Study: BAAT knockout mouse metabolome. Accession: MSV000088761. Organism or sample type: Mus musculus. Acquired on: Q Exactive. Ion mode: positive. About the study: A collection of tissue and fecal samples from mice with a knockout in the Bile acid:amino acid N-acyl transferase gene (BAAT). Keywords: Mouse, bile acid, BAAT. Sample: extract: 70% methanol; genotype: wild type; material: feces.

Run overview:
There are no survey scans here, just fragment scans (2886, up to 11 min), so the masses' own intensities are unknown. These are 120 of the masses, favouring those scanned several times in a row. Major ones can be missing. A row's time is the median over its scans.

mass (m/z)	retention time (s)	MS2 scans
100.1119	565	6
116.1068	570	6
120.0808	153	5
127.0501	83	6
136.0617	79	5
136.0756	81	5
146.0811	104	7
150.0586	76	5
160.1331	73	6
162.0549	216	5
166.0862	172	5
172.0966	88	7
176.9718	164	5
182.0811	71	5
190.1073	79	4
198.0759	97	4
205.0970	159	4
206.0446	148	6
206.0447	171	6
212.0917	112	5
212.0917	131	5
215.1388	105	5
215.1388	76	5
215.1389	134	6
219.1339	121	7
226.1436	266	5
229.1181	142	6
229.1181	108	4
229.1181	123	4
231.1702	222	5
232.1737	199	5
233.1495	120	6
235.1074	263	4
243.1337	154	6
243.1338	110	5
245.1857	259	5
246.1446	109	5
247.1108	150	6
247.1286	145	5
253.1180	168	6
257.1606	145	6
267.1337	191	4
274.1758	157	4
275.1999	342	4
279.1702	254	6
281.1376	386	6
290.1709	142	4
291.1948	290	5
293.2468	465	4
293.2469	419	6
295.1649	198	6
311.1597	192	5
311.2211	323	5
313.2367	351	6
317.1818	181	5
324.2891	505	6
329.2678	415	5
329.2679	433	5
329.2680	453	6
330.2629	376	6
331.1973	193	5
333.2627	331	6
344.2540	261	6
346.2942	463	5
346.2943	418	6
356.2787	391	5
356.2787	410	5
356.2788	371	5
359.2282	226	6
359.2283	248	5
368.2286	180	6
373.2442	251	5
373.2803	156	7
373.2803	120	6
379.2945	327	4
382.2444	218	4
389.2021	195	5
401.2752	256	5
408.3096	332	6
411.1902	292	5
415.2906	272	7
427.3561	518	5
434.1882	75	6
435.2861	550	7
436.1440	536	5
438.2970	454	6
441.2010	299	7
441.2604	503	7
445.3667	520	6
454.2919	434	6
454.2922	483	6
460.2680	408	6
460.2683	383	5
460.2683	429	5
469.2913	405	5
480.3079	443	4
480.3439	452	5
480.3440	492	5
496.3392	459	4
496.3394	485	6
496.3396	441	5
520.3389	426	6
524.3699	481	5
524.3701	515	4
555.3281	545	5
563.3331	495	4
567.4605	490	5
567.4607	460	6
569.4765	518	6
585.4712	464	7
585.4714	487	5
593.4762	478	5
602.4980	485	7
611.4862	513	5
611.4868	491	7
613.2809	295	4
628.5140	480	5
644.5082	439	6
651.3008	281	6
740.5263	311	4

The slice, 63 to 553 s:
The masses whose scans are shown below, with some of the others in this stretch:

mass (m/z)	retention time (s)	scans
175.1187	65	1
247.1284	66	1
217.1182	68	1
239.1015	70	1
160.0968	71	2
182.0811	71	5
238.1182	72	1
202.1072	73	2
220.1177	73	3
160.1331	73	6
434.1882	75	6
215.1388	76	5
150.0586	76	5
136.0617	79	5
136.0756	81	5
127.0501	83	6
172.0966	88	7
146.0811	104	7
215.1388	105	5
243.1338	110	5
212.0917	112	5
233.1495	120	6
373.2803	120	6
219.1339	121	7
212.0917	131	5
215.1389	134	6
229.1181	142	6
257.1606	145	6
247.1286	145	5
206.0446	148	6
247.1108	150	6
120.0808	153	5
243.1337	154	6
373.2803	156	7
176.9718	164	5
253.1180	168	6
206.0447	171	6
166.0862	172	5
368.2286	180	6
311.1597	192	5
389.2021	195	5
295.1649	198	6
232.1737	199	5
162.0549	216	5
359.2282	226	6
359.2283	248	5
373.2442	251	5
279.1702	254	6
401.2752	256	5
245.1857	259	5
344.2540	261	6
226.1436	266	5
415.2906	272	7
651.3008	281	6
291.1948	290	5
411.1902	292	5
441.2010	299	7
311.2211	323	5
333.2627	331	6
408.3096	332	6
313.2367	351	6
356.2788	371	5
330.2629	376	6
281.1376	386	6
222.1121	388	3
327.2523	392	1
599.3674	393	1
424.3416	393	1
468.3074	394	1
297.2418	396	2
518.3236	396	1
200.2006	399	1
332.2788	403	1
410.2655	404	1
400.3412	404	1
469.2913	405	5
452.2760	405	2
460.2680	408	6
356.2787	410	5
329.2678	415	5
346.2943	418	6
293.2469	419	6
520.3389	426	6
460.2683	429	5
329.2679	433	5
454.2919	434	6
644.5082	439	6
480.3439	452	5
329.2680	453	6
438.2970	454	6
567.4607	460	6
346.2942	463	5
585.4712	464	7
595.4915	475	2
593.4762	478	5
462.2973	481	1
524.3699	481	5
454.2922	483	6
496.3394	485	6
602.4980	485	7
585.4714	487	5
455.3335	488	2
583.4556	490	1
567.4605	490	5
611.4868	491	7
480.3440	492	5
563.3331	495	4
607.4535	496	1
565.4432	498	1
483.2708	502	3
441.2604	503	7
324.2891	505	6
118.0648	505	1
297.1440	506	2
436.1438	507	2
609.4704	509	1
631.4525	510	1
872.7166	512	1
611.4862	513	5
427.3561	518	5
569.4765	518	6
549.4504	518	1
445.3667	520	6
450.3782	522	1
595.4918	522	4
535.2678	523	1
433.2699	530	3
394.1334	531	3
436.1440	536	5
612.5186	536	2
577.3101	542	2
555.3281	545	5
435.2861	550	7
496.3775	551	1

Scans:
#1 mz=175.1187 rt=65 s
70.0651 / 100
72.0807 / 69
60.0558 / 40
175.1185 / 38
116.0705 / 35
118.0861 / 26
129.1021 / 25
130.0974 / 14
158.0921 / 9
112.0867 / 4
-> [M+H]+ of C6H14N4O2. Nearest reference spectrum Arginine, C(N)(CCCNC(=N)N)C(=O)O; the fit is partial, so an isomer is as likely.
Assigned peaks:
  m/z 70.0651 C4H8N+
  m/z 72.0807 C4H10N+
  m/z 112.0867 C5H10N3+ (loss of CH5NO2)
  m/z 116.0705 C5H10NO2+ (loss of CH5N3)
  m/z 130.0974 C5H12N3O+ (loss of CH3NO)
  m/z 158.0921 C6H12N3O2+ (loss of NH3)
  m/z 175.1185 C6H15N4O2+ precursor

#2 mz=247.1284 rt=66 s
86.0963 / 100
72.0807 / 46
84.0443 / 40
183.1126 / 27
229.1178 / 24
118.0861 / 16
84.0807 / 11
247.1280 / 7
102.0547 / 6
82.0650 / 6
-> Likely formula C10H18N2O5 ([M+H]+, ion C10H19N2O5+). Likely class: Carboxylic acids and derivatives.
Assigned peaks:
  m/z 72.0807 C4H10N+
  m/z 82.0650 C5H8N+
  m/z 84.0443 C4H6NO+
  m/z 84.0807 C5H10N+
  m/z 86.0963 C5H12N+
  m/z 102.0547 C4H8NO2+
  m/z 118.0861 C5H12NO2+
  m/z 183.1126 C9H15N2O2+ (loss of CH2O2 + H2O)
  m/z 229.1178 C10H17N2O4+ (loss of H2O)
  m/z 247.1280 C10H19N2O5+ precursor
Chance of each structure for C10H18N2O5 [M+H]+:
  Ile-Asp, CCC(C)C(N)C(=O)NC(CC(=O)O)C(=O)O: 0.14
  Leu-Asp, CC(C)CC(N)C(=O)NC(CC(=O)O)C(=O)O: 0.12
  Asp-Ile, CCC(C)C(NC(=O)C(N)CC(=O)O)C(=O)O: 0.03
  none of these: 0.71

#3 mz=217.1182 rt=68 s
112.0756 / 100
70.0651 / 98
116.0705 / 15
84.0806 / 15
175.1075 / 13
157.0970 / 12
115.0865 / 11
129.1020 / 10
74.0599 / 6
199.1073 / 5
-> [M+H]+, C9H16N2O4, CC(=O)NCCCC(NC(C)=O)C(=O)O, 2,5-Bis(acetylamino)pentanoic acid [level 2].
Assigned peaks:
  m/z 70.0651 C4H8N+
  m/z 84.0806 C5H10N+
  m/z 112.0756 C6H10NO+
  m/z 115.0865 C5H11N2O+
  m/z 116.0705 C5H10NO2+
  m/z 129.1020 C6H13N2O+ (loss of C3H4O3)
  m/z 157.0970 C7H13N2O2+ (loss of C2H4O2)
  m/z 175.1075 C7H15N2O3+ (loss of C2H2O)
  m/z 199.1073 C9H15N2O3+ (loss of H2O)

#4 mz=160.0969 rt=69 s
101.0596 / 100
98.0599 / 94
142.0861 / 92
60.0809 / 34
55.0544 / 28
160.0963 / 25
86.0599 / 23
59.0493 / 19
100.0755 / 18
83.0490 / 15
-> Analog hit: 3-Amino-2,2-dimethylpropanoic acid | CC(C)(CN)C(=O)O | [M+H]+ | delta +42.0106 | +C2H2O. Ion C7H14NO3+, neutral C7H13NO3. The scaffold is a hypothesis.
Assigned peaks:
  m/z 55.0544 C4H7+
  m/z 59.0493 C3H7O+
  m/z 83.0490 C5H7O+ (loss of C2H7NO2)
  m/z 98.0599 C5H8NO+ (loss of C2H6O2)
  m/z 100.0755 C5H10NO+ (loss of C2H4O2)
  m/z 101.0596 C5H9O2+ (loss of C2H5NO)
  m/z 142.0861 C7H12NO2+ (loss of H2O)
  m/z 160.0963 C7H14NO3+ precursor

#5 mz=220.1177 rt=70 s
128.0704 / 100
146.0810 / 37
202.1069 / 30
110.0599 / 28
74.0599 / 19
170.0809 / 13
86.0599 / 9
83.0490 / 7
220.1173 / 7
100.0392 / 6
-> Likely formula C9H17NO5 ([M+H]+, ion C9H18NO5+).
Assigned peaks:
  m/z 74.0599 C3H8NO+
  m/z 83.0490 C5H7O+
  m/z 86.0599 C4H8NO+
  m/z 100.0392 C4H6NO2+
  m/z 110.0599 C6H8NO+
  m/z 128.0704 C6H10NO2+ (loss of C3H8O3)
  m/z 146.0810 C6H12NO3+ (loss of C3H6O2)
  m/z 170.0809 C8H12NO3+
  m/z 202.1069 C9H16NO4+ (loss of H2O)
  m/z 220.1173 C9H18NO5+ precursor

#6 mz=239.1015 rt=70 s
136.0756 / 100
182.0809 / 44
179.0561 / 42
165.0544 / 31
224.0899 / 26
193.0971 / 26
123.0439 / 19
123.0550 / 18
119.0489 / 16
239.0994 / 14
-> Gly-Tyr, NCC(=O)NC(Cc1ccc(O)cc1)C(=O)O or a close isomer (C11H14N2O4, [M+H]+).
Assigned peaks:
  m/z 119.0489 C8H7O+
  m/z 123.0439 C7H7O2+
  m/z 123.0550 C6H7N2O+
  m/z 136.0756 C8H10NO+
  m/z 165.0544 C9H9O3+ (loss of C2H6N2O)
  m/z 182.0809 C9H12NO3+ (loss of C2H3NO)
  m/z 193.0971 C10H13N2O2+ (loss of CH2O2)
  m/z 239.0994 C11H15N2O4+ precursor

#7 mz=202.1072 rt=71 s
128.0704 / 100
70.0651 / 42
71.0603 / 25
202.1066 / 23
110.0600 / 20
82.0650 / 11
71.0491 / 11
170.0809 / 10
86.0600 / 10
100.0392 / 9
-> Composition C9H16NO4+; not identified further.
Assigned peaks:
  m/z 70.0651 C4H8N+
  m/z 71.0491 C4H7O+
  m/z 82.0650 C5H8N+
  m/z 86.0600 C4H8NO+
  m/z 100.0392 C4H6NO2+
  m/z 110.0600 C6H8NO+ (loss of C3H8O3)
  m/z 128.0704 C6H10NO2+ (loss of C3H6O2)
  m/z 170.0809 C8H12NO3+ (loss of CH4O)
  m/z 202.1066 C9H16NO4+ precursor

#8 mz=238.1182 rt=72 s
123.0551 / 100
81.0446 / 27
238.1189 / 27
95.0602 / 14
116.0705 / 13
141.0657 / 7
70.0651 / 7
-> Likely formula C11H15N3O3 ([M+H]+, ion C11H16N3O3+).
Assigned peaks:
  m/z 70.0651 C4H8N+
  m/z 81.0446 C4H5N2+
  m/z 95.0602 C5H7N2+
  m/z 116.0705 C5H10NO2+
  m/z 123.0551 C6H7N2O+
  m/z 141.0657 C6H9N2O2+ (loss of C5H7NO)
  m/z 238.1189 C11H16N3O3+ precursor
Chance of each structure for C11H15N3O3 [M+H]+:
  O=C(O)C1CCCN1C(=O)CCc1c[nH]cn1 (in silico): 0.21
  none of these: 0.79

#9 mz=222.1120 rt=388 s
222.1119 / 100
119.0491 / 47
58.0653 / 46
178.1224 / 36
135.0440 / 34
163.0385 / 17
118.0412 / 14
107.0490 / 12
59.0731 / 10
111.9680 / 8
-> Composition C12H16NO3+; not identified further.
Assigned peaks:
  m/z 58.0653 C3H8N+
  m/z 107.0490 C7H7O+
  m/z 118.0412 C8H6O+•
  m/z 119.0491 C8H7O+
  m/z 135.0440 C8H7O2+ (loss of C4H9NO)
  m/z 163.0385 C9H7O3+ (loss of C3H9N)
  m/z 178.1224 C11H16NO+ (loss of CO2)
  m/z 222.1119 C12H16NO3+ precursor

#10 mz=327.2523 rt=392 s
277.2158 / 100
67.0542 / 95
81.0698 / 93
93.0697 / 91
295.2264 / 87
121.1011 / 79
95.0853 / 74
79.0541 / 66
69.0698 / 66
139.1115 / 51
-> Likely formula C19H34O4 ([M+H]+, ion C19H35O4+). Likely class: Fatty Acyls.
Assigned peaks:
  m/z 67.0542 C5H7+
  m/z 69.0698 C5H9+
  m/z 79.0541 C6H7+
  m/z 81.0698 C6H9+
  m/z 93.0697 C7H9+
  m/z 95.0853 C7H11+
  m/z 121.1011 C9H13+
  m/z 139.1115 C9H15O+
  m/z 277.2158 C18H29O2+
  m/z 295.2264 C18H31O3+ (loss of CH4O)
Chance of each structure for C19H34O4 [M+H]+:
  CCCCCC(=O)CCCC(=O)CCCCCCCC(=O)OC (in silico): 0.12
  none of these: 0.88

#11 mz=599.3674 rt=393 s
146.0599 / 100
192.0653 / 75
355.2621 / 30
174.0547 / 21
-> Likely formula C34H47NO7 ([M+NH4]+, ion C34H51N2O7+).
Assigned peaks:
  m/z 146.0599 C9H8NO+
  m/z 174.0547 C10H8NO2+
  m/z 192.0653 C10H10NO3+
  m/z 355.2621 C24H35O2+
Chance of each structure for C34H47NO7 [M+NH4]+:
  CC(CCC(=O)O)C1CCC2C3C(O)CC4CC(OC(=O)CC5C(=O)Nc6ccccc65)CCC4(C)C3CC(O)C12C (in silico): 0.15
  none of these: 0.85

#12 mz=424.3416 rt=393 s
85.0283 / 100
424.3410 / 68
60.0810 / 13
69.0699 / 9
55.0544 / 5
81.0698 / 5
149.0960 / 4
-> Composition C25H46NO4+; not identified further.
Assigned peaks:
  m/z 55.0544 C4H7+
  m/z 60.0810 C3H10N+
  m/z 69.0699 C5H9+
  m/z 81.0698 C6H9+
  m/z 85.0283 C4H5O2+
  m/z 149.0960 C10H13O+
  m/z 424.3410 C25H46NO4+ precursor

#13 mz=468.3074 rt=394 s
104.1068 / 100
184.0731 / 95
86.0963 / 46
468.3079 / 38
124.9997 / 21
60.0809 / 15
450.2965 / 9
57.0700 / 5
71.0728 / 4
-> Level 3: LPC 14:0 | C22H46NO7P | [M+H]+.
Assigned peaks:
  m/z 57.0700 C4H9+
  m/z 60.0809 C3H10N+
  m/z 86.0963 C5H12N+
  m/z 104.1068 C5H14NO+
  m/z 124.9997 C2H6O4P+
  m/z 184.0731 C5H15NO4P+
  m/z 450.2965 C22H45NO6P+ (loss of H2O)
  m/z 468.3079 C22H47NO7P+ precursor

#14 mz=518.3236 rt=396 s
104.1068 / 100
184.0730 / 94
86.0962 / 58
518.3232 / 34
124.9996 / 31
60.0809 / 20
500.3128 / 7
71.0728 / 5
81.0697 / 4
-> lysophosphatidylcholine; LPC 18:3; C26H48NO7P; [M+H]+.
Assigned peaks:
  m/z 60.0809 C3H10N+
  m/z 81.0697 C6H9+
  m/z 86.0962 C5H12N+
  m/z 104.1068 C5H14NO+
  m/z 124.9996 C2H6O4P+
  m/z 184.0730 C5H15NO4P+
  m/z 500.3128 C26H47NO6P+ (loss of H2O)
  m/z 518.3232 C26H49NO7P+ precursor

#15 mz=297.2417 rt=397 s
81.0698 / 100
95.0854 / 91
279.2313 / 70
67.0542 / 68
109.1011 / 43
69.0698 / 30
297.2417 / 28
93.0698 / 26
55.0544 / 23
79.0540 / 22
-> Composition C18H33O3+; not identified further.
Assigned peaks:
  m/z 55.0544 C4H7+
  m/z 67.0542 C5H7+
  m/z 69.0698 C5H9+
  m/z 79.0540 C6H7+
  m/z 81.0698 C6H9+
  m/z 93.0698 C7H9+
  m/z 95.0854 C7H11+
  m/z 109.1011 C8H13+
  m/z 279.2313 C18H31O2+ (loss of H2O)
  m/z 297.2417 C18H33O3+ precursor

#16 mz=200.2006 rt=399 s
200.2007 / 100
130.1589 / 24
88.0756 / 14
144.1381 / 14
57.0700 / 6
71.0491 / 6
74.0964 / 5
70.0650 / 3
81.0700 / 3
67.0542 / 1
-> Likely formula C12H25NO ([M+H]+, ion C12H26NO+).
Assigned peaks:
  m/z 57.0700 C4H9+
  m/z 67.0542 C5H7+
  m/z 70.0650 C4H8N+
  m/z 71.0491 C4H7O+
  m/z 74.0964 C4H12N+
  m/z 81.0700 C6H9+
  m/z 88.0756 C4H10NO+
  m/z 130.1589 C8H20N+ (loss of C4H6O)
  m/z 144.1381 C8H18NO+ (loss of C4H8)
  m/z 200.2007 C12H26NO+ precursor
Chance of each structure for C12H25NO [M+H]+:
  N,N-dibutylbutanamide, CCCCN(CCCC)C(=O)CCC: 0.47
  none of these: 0.53

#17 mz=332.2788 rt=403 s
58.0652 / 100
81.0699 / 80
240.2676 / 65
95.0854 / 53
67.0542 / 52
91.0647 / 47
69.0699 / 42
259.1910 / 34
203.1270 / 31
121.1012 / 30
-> Composition C18H38NO4+; not identified further. Likely class: Fatty Acyls.
Assigned peaks:
  m/z 67.0542 C5H7+
  m/z 69.0699 C5H9+
  m/z 81.0699 C6H9+
  m/z 95.0854 C7H11+
  m/z 121.1012 C9H13+
  m/z 203.1270 C10H19O4+
  m/z 240.2676 C16H34N+ (loss of C2H4O4)
  m/z 259.1910 C14H27O4+ (loss of C4H11N)

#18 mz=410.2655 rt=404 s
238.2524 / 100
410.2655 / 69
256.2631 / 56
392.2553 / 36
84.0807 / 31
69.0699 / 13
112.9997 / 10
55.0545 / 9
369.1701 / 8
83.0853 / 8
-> Lipid LPE O-14:1 (C19H40NO6P, [M+H]+); chains and positions are not fixed.
Assigned peaks:
  m/z 55.0545 C4H7+
  m/z 69.0699 C5H9+
  m/z 83.0853 C6H11+
  m/z 84.0807 C5H10N+
  m/z 112.9997 CH6O4P+
  m/z 238.2524 C16H32N+
  m/z 256.2631 C16H34NO+
  m/z 392.2553 C19H39NO5P+ (loss of H2O)
  m/z 410.2655 C19H41NO6P+ precursor

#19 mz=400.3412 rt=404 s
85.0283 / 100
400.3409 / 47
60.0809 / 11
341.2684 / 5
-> Composition C23H46NO4+; not identified further.
Assigned peaks:
  m/z 60.0809 C3H10N+
  m/z 85.0283 C4H5O2+
  m/z 341.2684 C20H37O4+ (loss of C3H9N)
  m/z 400.3409 C23H46NO4+ precursor

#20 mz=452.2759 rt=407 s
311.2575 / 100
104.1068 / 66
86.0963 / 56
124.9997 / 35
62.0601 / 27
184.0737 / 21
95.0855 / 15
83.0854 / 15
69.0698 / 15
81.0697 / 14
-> Composition C21H43NO7P+; not identified further.
Assigned peaks:
  m/z 62.0601 C2H8NO+
  m/z 69.0698 C5H9+
  m/z 81.0697 C6H9+
  m/z 83.0854 C6H11+
  m/z 86.0963 C5H12N+
  m/z 95.0855 C7H11+
  m/z 104.1068 C5H14NO+
  m/z 124.9997 C2H6O4P+
  m/z 184.0737 C5H15NO4P+
  m/z 311.2575 C19H35O3+

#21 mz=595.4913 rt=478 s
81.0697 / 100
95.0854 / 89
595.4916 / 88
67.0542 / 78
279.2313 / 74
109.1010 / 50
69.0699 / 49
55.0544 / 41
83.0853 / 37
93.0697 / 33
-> Tentative composition C36H67O6+.
Assigned peaks:
  m/z 55.0544 C4H7+
  m/z 67.0542 C5H7+
  m/z 69.0699 C5H9+
  m/z 81.0697 C6H9+
  m/z 83.0853 C6H11+
  m/z 93.0697 C7H9+
  m/z 95.0854 C7H11+
  m/z 109.1010 C8H13+
  m/z 279.2313 C18H31O2+
  m/z 595.4916 C36H67O6+ precursor

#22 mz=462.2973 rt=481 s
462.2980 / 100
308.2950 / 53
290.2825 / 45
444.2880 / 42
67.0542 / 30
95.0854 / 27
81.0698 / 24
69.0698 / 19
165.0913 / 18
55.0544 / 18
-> Probably LPE O-18:3, C23H44NO6P, as [M+H]+.
Assigned peaks:
  m/z 55.0544 C4H7+
  m/z 67.0542 C5H7+
  m/z 69.0698 C5H9+
  m/z 81.0698 C6H9+
  m/z 95.0854 C7H11+
  m/z 165.0913 C10H13O2+
  m/z 290.2825 C20H36N+
  m/z 308.2950 C20H38NO+
  m/z 444.2880 C23H43NO5P+ (loss of H2O)
  m/z 462.2980 C23H45NO6P+ precursor

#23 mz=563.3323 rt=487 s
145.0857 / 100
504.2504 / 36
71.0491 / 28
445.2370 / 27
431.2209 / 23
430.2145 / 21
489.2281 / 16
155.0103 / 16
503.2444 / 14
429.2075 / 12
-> Tentative composition C28H52O9P+.
Assigned peaks:
  m/z 71.0491 C4H7O+
  m/z 145.0857 C7H13O3+
  m/z 155.0103 C3H8O5P+

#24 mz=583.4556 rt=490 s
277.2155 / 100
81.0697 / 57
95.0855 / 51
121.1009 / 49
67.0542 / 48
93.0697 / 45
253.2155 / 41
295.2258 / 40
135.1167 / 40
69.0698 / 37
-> Ranked ion formulas (unconfirmed): C34H63O7+, score 0.87. The first would be C34H62O7 as [M+H]+. If C34H63O7+: assigned ions: 295.2258 C18H31O3+, 277.2155 C18H29O2+, 253.2155 C16H29O2+, 135.1167 C10H15+, 121.1009 C9H13+, 95.0855 C7H11+, 93.0697 C7H9+, 81.0697 C6H9+, 69.0698 C5H9+, 67.0542 C5H7+. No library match.

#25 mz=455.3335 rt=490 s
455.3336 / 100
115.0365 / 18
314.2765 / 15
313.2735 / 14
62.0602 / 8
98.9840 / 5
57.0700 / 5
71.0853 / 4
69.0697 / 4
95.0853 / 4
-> Likely formula C24H48O6 ([M+Na]+, ion C24H48NaO6+).
Assigned peaks:
  m/z 57.0700 C4H9+
  m/z 69.0697 C5H9+
  m/z 71.0853 C5H11+
  m/z 95.0853 C7H11+
  m/z 115.0365 C3H8NaO3+
  m/z 313.2735 C19H37O3+
  m/z 455.3336 C24H48NaO6+ precursor
Chance of each structure for C24H48O6 [M+Na]+:
  3-(2,3-Dihydroxypropoxy)-2-hydroxypropyl stearate, CCCCCCCCCCCCCCCCCC(=O)OCC(O)COCC(O)CO: 0.06
  CCCCCCCCCCCCCCCCCC(=O)OC(CO)COCC(O)CO: 0.05
  CC(C)CCCCCCCCCCCCCCC(=O)OCC(O)COCC(O)CO: 0.04
  [2-(2,3-dihydroxypropoxy)-3-hydroxypropyl] octadecanoate, CCCCCCCCCCCCCCCCCC(=O)OCC(CO)OCC(O)CO: 0.04
  none of these: 0.81

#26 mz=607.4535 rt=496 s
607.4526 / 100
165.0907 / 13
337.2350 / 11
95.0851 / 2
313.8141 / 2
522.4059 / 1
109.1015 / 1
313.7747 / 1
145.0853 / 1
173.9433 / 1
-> Tentative composition C34H64NaO7+. A better scan would help confirm this.
Assigned peaks:
  m/z 95.0851 C7H11+
  m/z 109.1015 C8H13+
  m/z 145.0853 C7H13O3+
  m/z 165.0907 C10H13O2+
  m/z 337.2350 C18H34NaO4+
  m/z 607.4526 C34H64NaO7+ precursor

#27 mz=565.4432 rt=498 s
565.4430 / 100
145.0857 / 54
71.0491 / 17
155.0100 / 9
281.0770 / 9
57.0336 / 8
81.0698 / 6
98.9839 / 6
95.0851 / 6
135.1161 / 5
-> Low-mass fragments fit 145.0857 C7H13O3+, 135.1161 C10H15+, 95.0851 C7H11+, 81.0698 C6H9+, 71.0491 C4H7O+, 57.0336 C3H5O+. Ranked ion formulas (unconfirmed): C32H62NaO6+, score 0.17. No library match.

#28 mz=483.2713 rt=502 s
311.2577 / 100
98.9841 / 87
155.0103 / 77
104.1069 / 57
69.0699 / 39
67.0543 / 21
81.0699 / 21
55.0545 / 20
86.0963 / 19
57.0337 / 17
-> Low-mass fragments fit 104.1069 C5H14NO+, 86.0963 C5H12N+, 81.0699 C6H9+, 69.0699 C5H9+, 67.0543 C5H7+, 57.0337 C3H5O+, 55.0545 C4H7+. Often a marker: 104.1069 (choline); isomers are possible. No formula scored well. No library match.

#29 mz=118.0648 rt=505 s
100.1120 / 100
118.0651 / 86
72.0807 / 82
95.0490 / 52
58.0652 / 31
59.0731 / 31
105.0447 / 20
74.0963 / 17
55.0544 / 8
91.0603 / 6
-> Composition C8H8N+; not identified further.

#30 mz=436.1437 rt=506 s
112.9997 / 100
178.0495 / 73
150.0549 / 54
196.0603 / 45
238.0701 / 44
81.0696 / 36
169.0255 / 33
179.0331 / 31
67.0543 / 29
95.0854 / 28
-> Tentative composition C17H26NO12+.
Assigned peaks:
  m/z 67.0543 C5H7+
  m/z 81.0696 C6H9+
  m/z 95.0854 C7H11+
  m/z 150.0549 C8H8NO2+
  m/z 178.0495 C9H8NO3+
  m/z 179.0331 C9H7O4+
  m/z 196.0603 C9H10NO4+
  m/z 238.0701 C11H12NO5+
Chance of each structure for C17H25NO12 [M+H]+:
  CC(=O)NC1C(O)CC(O)(C(=O)O)OC1C(OC(C)=O)C(COC(C)=O)OC(C)=O: 0.41
  CC(=O)NC1C(OC(C)=O)CC(O)(C(=O)O)OC1C(OC(C)=O)C(O)COC(C)=O: 0.11
  CC(=O)NC1C(OC(C)=O)CC(O)(C(=O)O)OC1C(O)C(COC(C)=O)OC(C)=O: 0.04
  none of these: 0.44

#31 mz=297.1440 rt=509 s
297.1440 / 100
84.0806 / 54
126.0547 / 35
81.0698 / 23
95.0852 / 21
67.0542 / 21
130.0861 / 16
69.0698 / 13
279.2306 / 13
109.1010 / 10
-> Tentative composition C14H21N2O5+.
Assigned peaks:
  m/z 67.0542 C5H7+
  m/z 69.0698 C5H9+
  m/z 81.0698 C6H9+
  m/z 84.0806 C5H10N+
  m/z 95.0852 C7H11+
  m/z 109.1010 C8H13+
  m/z 126.0547 C6H8NO2+
  m/z 130.0861 C6H12NO2+
  m/z 297.1440 C14H21N2O5+ precursor
Chance of each structure for C14H20N2O5 [M+H]+:
  CC(=O)NC(CCCCn1ccc(=O)c(O)c1C)C(=O)O (in silico): 0.09
  CC(=O)NC(CCCCn1cc(O)c(=O)cc1C)C(=O)O (in silico): 0.04
  none of these: 0.87

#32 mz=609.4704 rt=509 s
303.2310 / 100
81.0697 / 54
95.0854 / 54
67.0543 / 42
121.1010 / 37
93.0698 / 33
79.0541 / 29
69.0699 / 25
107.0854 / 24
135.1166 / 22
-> Ranked ion formulas (unconfirmed): C36H65O7+, score 0.77. The first would be C36H64O7 as [M+H]+. If C36H65O7+: assigned ions: 303.2310 C20H31O2+, 135.1166 C10H15+, 121.1010 C9H13+, 107.0854 C8H11+, 95.0854 C7H11+, 93.0698 C7H9+, 81.0697 C6H9+, 79.0541 C6H7+, 69.0699 C5H9+, 67.0543 C5H7+. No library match.

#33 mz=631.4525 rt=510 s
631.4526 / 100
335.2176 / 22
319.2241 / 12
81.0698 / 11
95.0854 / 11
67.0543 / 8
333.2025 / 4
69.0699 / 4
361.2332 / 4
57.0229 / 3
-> Low-mass fragments fit 95.0854 C7H11+, 81.0698 C6H9+, 69.0699 C5H9+, 67.0543 C5H7+. Ranked ion formulas (unconfirmed): C36H64NaO7+, score 0.35. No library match.

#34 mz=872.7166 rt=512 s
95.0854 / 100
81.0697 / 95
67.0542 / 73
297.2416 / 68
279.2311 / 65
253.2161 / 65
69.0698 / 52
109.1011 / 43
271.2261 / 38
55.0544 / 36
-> Tentative composition C50H98NO10+.
Assigned peaks:
  m/z 55.0544 C4H7+
  m/z 67.0542 C5H7+
  m/z 69.0698 C5H9+
  m/z 81.0697 C6H9+
  m/z 95.0854 C7H11+
  m/z 109.1011 C8H13+
  m/z 253.2161 C16H29O2+
  m/z 271.2261 C16H31O3+
  m/z 279.2311 C18H31O2+
  m/z 297.2416 C18H33O3+

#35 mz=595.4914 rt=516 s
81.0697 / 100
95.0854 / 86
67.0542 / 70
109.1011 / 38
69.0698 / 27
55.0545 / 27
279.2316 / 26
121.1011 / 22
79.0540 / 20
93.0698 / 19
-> Tentative composition C36H67O6+.
Assigned peaks:
  m/z 55.0545 C4H7+
  m/z 67.0542 C5H7+
  m/z 69.0698 C5H9+
  m/z 79.0540 C6H7+
  m/z 81.0697 C6H9+
  m/z 93.0698 C7H9+
  m/z 95.0854 C7H11+
  m/z 109.1011 C8H13+
  m/z 121.1011 C9H13+
  m/z 279.2316 C18H31O2+

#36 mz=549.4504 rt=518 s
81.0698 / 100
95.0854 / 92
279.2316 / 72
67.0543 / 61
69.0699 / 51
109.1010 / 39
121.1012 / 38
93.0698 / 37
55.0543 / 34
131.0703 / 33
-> Likely formula C34H60O5 ([M+H]+, ion C34H61O5+).
Assigned peaks:
  m/z 55.0543 C4H7+
  m/z 67.0543 C5H7+
  m/z 69.0699 C5H9+
  m/z 81.0698 C6H9+
  m/z 93.0698 C7H9+
  m/z 95.0854 C7H11+
  m/z 109.1010 C8H13+
  m/z 121.1012 C9H13+
  m/z 131.0703 C6H11O3+
  m/z 279.2316 C18H31O2+

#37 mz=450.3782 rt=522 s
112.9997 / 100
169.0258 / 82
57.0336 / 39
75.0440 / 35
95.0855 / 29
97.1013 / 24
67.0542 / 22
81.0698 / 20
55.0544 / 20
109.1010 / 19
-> Likely formula C24H48O6 ([M+NH4]+, ion C24H52NO6+). A better scan would help confirm this.
Assigned peaks:
  m/z 55.0544 C4H7+
  m/z 57.0336 C3H5O+
  m/z 67.0542 C5H7+
  m/z 75.0440 C3H7O2+
  m/z 81.0698 C6H9+
  m/z 95.0855 C7H11+
  m/z 97.1013 C7H13+
  m/z 109.1010 C8H13+

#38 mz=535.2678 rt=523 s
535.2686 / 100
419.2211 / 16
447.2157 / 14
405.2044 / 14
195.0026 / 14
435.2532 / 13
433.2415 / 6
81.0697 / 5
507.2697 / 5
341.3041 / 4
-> Low-mass fragments fit 81.0697 C6H9+. Ranked ion formulas (unconfirmed): C24H43N2O9S+, score 0.13. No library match.

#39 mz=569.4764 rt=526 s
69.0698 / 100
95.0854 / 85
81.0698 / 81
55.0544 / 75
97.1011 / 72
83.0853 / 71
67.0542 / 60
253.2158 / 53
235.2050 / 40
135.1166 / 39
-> Tentative composition C34H65O6+.
Assigned peaks:
  m/z 55.0544 C4H7+
  m/z 67.0542 C5H7+
  m/z 69.0698 C5H9+
  m/z 81.0698 C6H9+
  m/z 83.0853 C6H11+
  m/z 95.0854 C7H11+
  m/z 97.1011 C7H13+
  m/z 135.1166 C10H15+
  m/z 235.2050 C16H27O+
  m/z 253.2158 C16H29O2+

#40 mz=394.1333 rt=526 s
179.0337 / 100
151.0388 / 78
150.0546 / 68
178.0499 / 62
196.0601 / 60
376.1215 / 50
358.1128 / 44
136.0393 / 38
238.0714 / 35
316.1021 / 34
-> Tentatively CC(=O)NC1C(O)CC(O)(C(=O)O)OC1C(OC(C)=O)C(O)COC(C)=O or a related isomer (C15H23NO11, [M+H]+).
Assigned peaks:
  m/z 136.0393 C7H6NO2+
  m/z 150.0546 C8H8NO2+
  m/z 151.0388 C8H7O3+
  m/z 178.0499 C9H8NO3+
  m/z 179.0337 C9H7O4+
  m/z 196.0601 C9H10NO4+
  m/z 316.1021 C13H18NO8+ (loss of C2H6O3)
  m/z 358.1128 C15H20NO9+ (loss of 2 H2O)
Chance of each structure for C15H23NO11 [M+H]+:
  CC(=O)NC1C(O)CC(O)(C(=O)O)OC1C(OC(C)=O)C(O)COC(C)=O: 0.20
  CC(=O)NC1C(O)CC(O)(C(=O)O)OC1C(O)C(COC(C)=O)OC(C)=O: 0.14
  CC(=O)NC(C(O)CC(=O)C(=O)O)C(O)C(OC(C)=O)C(O)COC(C)=O: 0.06
  CC(=O)NC(C(O)CC(=O)C(=O)O)C(O)C(O)C(COC(C)=O)OC(C)=O: 0.04
  none of these: 0.56

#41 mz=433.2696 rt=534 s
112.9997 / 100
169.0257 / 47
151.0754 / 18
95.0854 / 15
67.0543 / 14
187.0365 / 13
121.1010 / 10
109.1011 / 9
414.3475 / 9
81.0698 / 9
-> Likely formula C22H41O6P ([M+H]+, ion C22H42O6P+).
Assigned peaks:
  m/z 67.0543 C5H7+
  m/z 81.0698 C6H9+
  m/z 95.0854 C7H11+
  m/z 109.1011 C8H13+
  m/z 112.9997 CH6O4P+
  m/z 121.1010 C9H13+
  m/z 151.0754 C9H11O2+
  m/z 169.0257 C4H10O5P+
  m/z 187.0365 C4H12O6P+
Chance of each structure:
  CCCCCCCCC=CCCCCCCCC(=O)OCC1COP(=O)(OC)O1 as [M+H]+: 0.26
  CCCCCC=CCC=CCCCCCCC=COCC(O)COP(=O)(O)OC as [M+H]+ (in silico): 0.09
  CCCCCCCCC=CCCCCCCCC(=O)OCC(O)COP(=O)(O)OC as [M+H-H2O]+: 0.03
  none of these: 0.62

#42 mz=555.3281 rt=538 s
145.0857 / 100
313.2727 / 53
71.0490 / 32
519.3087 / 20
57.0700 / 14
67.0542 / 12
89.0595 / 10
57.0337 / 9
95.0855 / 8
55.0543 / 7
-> Likely formula C26H51O10P ([M+H]+, ion C26H52O10P+). Likely class: Glycerophospholipids.
Assigned peaks:
  m/z 55.0543 C4H7+
  m/z 57.0337 C3H5O+
  m/z 57.0700 C4H9+
  m/z 67.0542 C5H7+
  m/z 71.0490 C4H7O+
  m/z 89.0595 C4H9O2+
  m/z 95.0855 C7H11+
  m/z 145.0857 C7H13O3+
  m/z 313.2727 C19H37O3+
  m/z 519.3087 C26H48O8P+ (loss of 2 H2O)

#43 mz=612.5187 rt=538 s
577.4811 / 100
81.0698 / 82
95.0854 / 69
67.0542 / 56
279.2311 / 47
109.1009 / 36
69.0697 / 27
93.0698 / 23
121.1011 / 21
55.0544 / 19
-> Tentative composition C36H70NO6+.
Assigned peaks:
  m/z 55.0544 C4H7+
  m/z 67.0542 C5H7+
  m/z 69.0697 C5H9+
  m/z 81.0698 C6H9+
  m/z 93.0698 C7H9+
  m/z 95.0854 C7H11+
  m/z 109.1009 C8H13+
  m/z 121.1011 C9H13+
  m/z 279.2311 C18H31O2+
  m/z 577.4811 C36H65O5+ (loss of H2O + NH3)

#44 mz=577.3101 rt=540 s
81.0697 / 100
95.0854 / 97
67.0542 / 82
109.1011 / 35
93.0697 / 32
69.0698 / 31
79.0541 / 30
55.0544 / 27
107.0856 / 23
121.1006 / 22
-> Appears at about the same time as scan 42, and together they fit one molecule, C26H51O10P, as [M+H]+ there and [M+Na]+ here. The ion is then C26H51NaO10P+.
Assigned peaks:
  m/z 55.0544 C4H7+
  m/z 67.0542 C5H7+
  m/z 69.0698 C5H9+
  m/z 79.0541 C6H7+
  m/z 81.0697 C6H9+
  m/z 93.0697 C7H9+
  m/z 95.0854 C7H11+
  m/z 107.0856 C8H11+
  m/z 109.1011 C8H13+
  m/z 121.1006 C9H13+

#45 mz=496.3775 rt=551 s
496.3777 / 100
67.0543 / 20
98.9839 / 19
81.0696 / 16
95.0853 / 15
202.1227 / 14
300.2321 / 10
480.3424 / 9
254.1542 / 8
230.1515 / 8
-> Tentative composition C32H50NO3+.
Assigned peaks:
  m/z 67.0543 C5H7+
  m/z 81.0696 C6H9+
  m/z 95.0853 C7H11+
  m/z 202.1227 C13H16NO+
  m/z 254.1542 C17H20NO+
  m/z 300.2321 C20H30NO+
  m/z 496.3777 C32H50NO3+ precursor

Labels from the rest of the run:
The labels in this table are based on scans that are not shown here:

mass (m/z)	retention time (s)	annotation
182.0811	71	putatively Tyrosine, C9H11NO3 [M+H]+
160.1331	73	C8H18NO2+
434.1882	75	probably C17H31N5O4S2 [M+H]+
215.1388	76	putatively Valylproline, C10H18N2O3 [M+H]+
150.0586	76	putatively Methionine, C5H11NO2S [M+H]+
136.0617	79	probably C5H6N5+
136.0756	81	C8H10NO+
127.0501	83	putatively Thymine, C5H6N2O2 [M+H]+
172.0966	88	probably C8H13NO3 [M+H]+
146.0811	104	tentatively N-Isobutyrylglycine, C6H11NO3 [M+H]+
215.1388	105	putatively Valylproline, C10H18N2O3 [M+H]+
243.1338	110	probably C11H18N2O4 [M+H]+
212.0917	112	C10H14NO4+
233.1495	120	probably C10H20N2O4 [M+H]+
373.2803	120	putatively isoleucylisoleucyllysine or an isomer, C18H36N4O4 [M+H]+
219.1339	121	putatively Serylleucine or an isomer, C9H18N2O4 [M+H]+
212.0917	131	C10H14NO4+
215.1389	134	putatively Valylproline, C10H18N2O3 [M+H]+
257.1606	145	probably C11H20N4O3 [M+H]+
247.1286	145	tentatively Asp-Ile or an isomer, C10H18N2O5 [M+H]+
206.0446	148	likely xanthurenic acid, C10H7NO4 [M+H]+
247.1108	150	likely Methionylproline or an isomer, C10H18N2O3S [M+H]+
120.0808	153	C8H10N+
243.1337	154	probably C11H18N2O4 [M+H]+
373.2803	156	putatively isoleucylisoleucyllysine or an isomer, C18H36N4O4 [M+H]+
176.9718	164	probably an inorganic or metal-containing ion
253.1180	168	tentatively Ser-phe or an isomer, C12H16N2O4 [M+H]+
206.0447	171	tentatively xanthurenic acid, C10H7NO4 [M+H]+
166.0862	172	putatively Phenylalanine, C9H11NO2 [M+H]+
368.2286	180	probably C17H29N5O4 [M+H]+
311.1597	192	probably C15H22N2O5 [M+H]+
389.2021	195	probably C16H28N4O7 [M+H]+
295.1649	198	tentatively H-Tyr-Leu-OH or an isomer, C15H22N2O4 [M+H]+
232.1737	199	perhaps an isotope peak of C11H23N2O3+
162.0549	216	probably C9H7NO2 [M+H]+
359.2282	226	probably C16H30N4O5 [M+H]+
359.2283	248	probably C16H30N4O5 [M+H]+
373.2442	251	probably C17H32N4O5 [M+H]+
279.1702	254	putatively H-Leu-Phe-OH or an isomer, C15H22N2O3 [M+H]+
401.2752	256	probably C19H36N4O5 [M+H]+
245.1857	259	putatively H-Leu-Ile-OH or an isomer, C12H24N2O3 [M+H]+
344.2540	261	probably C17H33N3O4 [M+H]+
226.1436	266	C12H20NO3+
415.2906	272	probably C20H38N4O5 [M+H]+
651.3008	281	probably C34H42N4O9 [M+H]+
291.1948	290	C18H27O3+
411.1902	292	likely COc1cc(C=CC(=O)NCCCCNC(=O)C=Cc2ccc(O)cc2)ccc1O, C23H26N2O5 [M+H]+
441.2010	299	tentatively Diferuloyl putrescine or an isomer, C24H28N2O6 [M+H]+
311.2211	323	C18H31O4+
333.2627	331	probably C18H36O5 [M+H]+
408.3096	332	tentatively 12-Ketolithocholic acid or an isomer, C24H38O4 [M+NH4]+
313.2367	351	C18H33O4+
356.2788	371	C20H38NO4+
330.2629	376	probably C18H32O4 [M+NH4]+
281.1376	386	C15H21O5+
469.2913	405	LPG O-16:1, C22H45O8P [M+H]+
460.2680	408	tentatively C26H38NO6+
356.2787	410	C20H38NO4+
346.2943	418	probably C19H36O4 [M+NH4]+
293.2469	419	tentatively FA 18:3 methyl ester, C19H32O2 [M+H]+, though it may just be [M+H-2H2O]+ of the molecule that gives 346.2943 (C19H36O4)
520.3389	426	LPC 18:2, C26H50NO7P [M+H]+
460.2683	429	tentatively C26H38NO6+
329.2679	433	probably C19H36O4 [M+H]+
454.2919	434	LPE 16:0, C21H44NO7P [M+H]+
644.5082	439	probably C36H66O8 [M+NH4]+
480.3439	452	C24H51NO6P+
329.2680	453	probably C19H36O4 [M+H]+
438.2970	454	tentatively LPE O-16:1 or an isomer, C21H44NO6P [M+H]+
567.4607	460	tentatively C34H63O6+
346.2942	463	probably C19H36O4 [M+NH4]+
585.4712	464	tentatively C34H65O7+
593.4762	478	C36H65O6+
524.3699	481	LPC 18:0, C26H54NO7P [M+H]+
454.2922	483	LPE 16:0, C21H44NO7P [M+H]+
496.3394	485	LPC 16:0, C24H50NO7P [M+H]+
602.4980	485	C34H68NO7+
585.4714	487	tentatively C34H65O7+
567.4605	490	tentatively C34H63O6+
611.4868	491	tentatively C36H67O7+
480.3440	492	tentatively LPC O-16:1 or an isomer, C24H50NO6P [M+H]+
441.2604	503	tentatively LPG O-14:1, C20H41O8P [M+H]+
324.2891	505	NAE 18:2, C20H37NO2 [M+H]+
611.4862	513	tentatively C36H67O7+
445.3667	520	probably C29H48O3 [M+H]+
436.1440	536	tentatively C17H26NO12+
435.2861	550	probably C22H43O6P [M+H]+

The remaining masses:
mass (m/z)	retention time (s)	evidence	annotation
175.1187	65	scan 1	tentatively Arginine or an isomer, C6H14N4O2 [M+H]+
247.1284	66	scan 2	probably C10H18N2O5 [M+H]+
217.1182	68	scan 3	putatively 2,5-Bis(acetylamino)pentanoic acid, C9H16N2O4 [M+H]+
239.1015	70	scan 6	Gly-Tyr or an isomer, C11H14N2O4 [M+H]+
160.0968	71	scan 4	probably C7H13NO3 [M+H]+
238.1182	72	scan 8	probably C11H15N3O3 [M+H]+
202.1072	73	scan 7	C9H16NO4+
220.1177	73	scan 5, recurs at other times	probably C9H17NO5 [M+H]+ (perhaps background, or a peak's tail)
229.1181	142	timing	probably [M+H-H2O]+ of the molecule that gives 247.1286 (tentatively Asp-Ile or an isomer)
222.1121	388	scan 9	C12H16NO3+
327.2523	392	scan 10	probably C19H34O4 [M+H]+
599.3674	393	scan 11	probably C34H47NO7 [M+NH4]+
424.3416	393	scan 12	C25H46NO4+
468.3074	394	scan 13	LPC 14:0, C22H46NO7P [M+H]+
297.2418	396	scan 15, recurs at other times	C18H33O3+ (perhaps background, or a peak's tail)
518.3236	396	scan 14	LPC 18:3, C26H48NO7P [M+H]+
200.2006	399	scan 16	probably C12H25NO [M+H]+
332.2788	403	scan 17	C18H38NO4+
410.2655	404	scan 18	LPE O-14:1, C19H40NO6P [M+H]+
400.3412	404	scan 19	C23H46NO4+
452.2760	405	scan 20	C21H43NO7P+
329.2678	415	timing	probably [M+H]+ of the molecule that gives 346.2943 (C19H36O4)
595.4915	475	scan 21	tentatively C36H67O6+
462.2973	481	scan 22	likely LPE O-18:3, C23H44NO6P [M+H]+
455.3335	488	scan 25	probably C24H48O6 [M+Na]+
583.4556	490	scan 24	not assigned
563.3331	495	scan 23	tentatively C28H52O9P+
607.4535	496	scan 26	tentatively C34H64NaO7+
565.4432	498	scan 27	not assigned
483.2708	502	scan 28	not assigned
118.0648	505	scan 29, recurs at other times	probably C8H8N+ (perhaps background, or a peak's tail)
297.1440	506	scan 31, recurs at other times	tentatively C14H21N2O5+ (perhaps background, or a peak's tail)
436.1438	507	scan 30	tentatively C17H26NO12+
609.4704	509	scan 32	not assigned
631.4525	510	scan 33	not assigned
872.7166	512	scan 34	tentatively C50H98NO10+
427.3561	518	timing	probably [M+H-H2O]+ of the molecule that gives 445.3667 (C29H48O3)
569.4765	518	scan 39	tentatively C34H65O6+
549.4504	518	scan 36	probably C34H60O5 [M+H]+
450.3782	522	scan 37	probably C24H48O6 [M+NH4]+
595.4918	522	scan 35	tentatively C36H67O6+
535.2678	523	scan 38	not assigned
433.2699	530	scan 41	probably C22H41O6P [M+H]+
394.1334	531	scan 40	tentatively CC(=O)NC1C(O)CC(O)(C(=O)O)OC1C(OC(C)=O)C(O)COC(C)=O or an isomer, C15H23NO11 [M+H]+
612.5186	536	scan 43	tentatively C36H70NO6+
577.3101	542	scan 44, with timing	probably [M+Na]+ of the molecule that gives 555.3281 (C26H51O10P)
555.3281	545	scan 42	probably C26H51O10P [M+H]+
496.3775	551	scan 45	tentatively C32H50NO3+

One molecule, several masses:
- At 145 s, 2 masses probably come from one molecule, tentatively Asp-Ile or an isomer (C10H18N2O5): 247.1286 [M+H]+ and 229.1181 [M+H-H2O]+.
- At 418 s, 2 masses probably come from one molecule, C19H36O4: 346.2943 [M+NH4]+ and 329.2678 [M+H]+.
- At 520 s, 2 masses probably come from one molecule, C29H48O3: 445.3667 [M+H]+ and 427.3561 [M+H-H2O]+.
- At 545 s, 2 masses probably come from one molecule, C26H51O10P: 555.3281 [M+H]+ and 577.3101 [M+Na]+.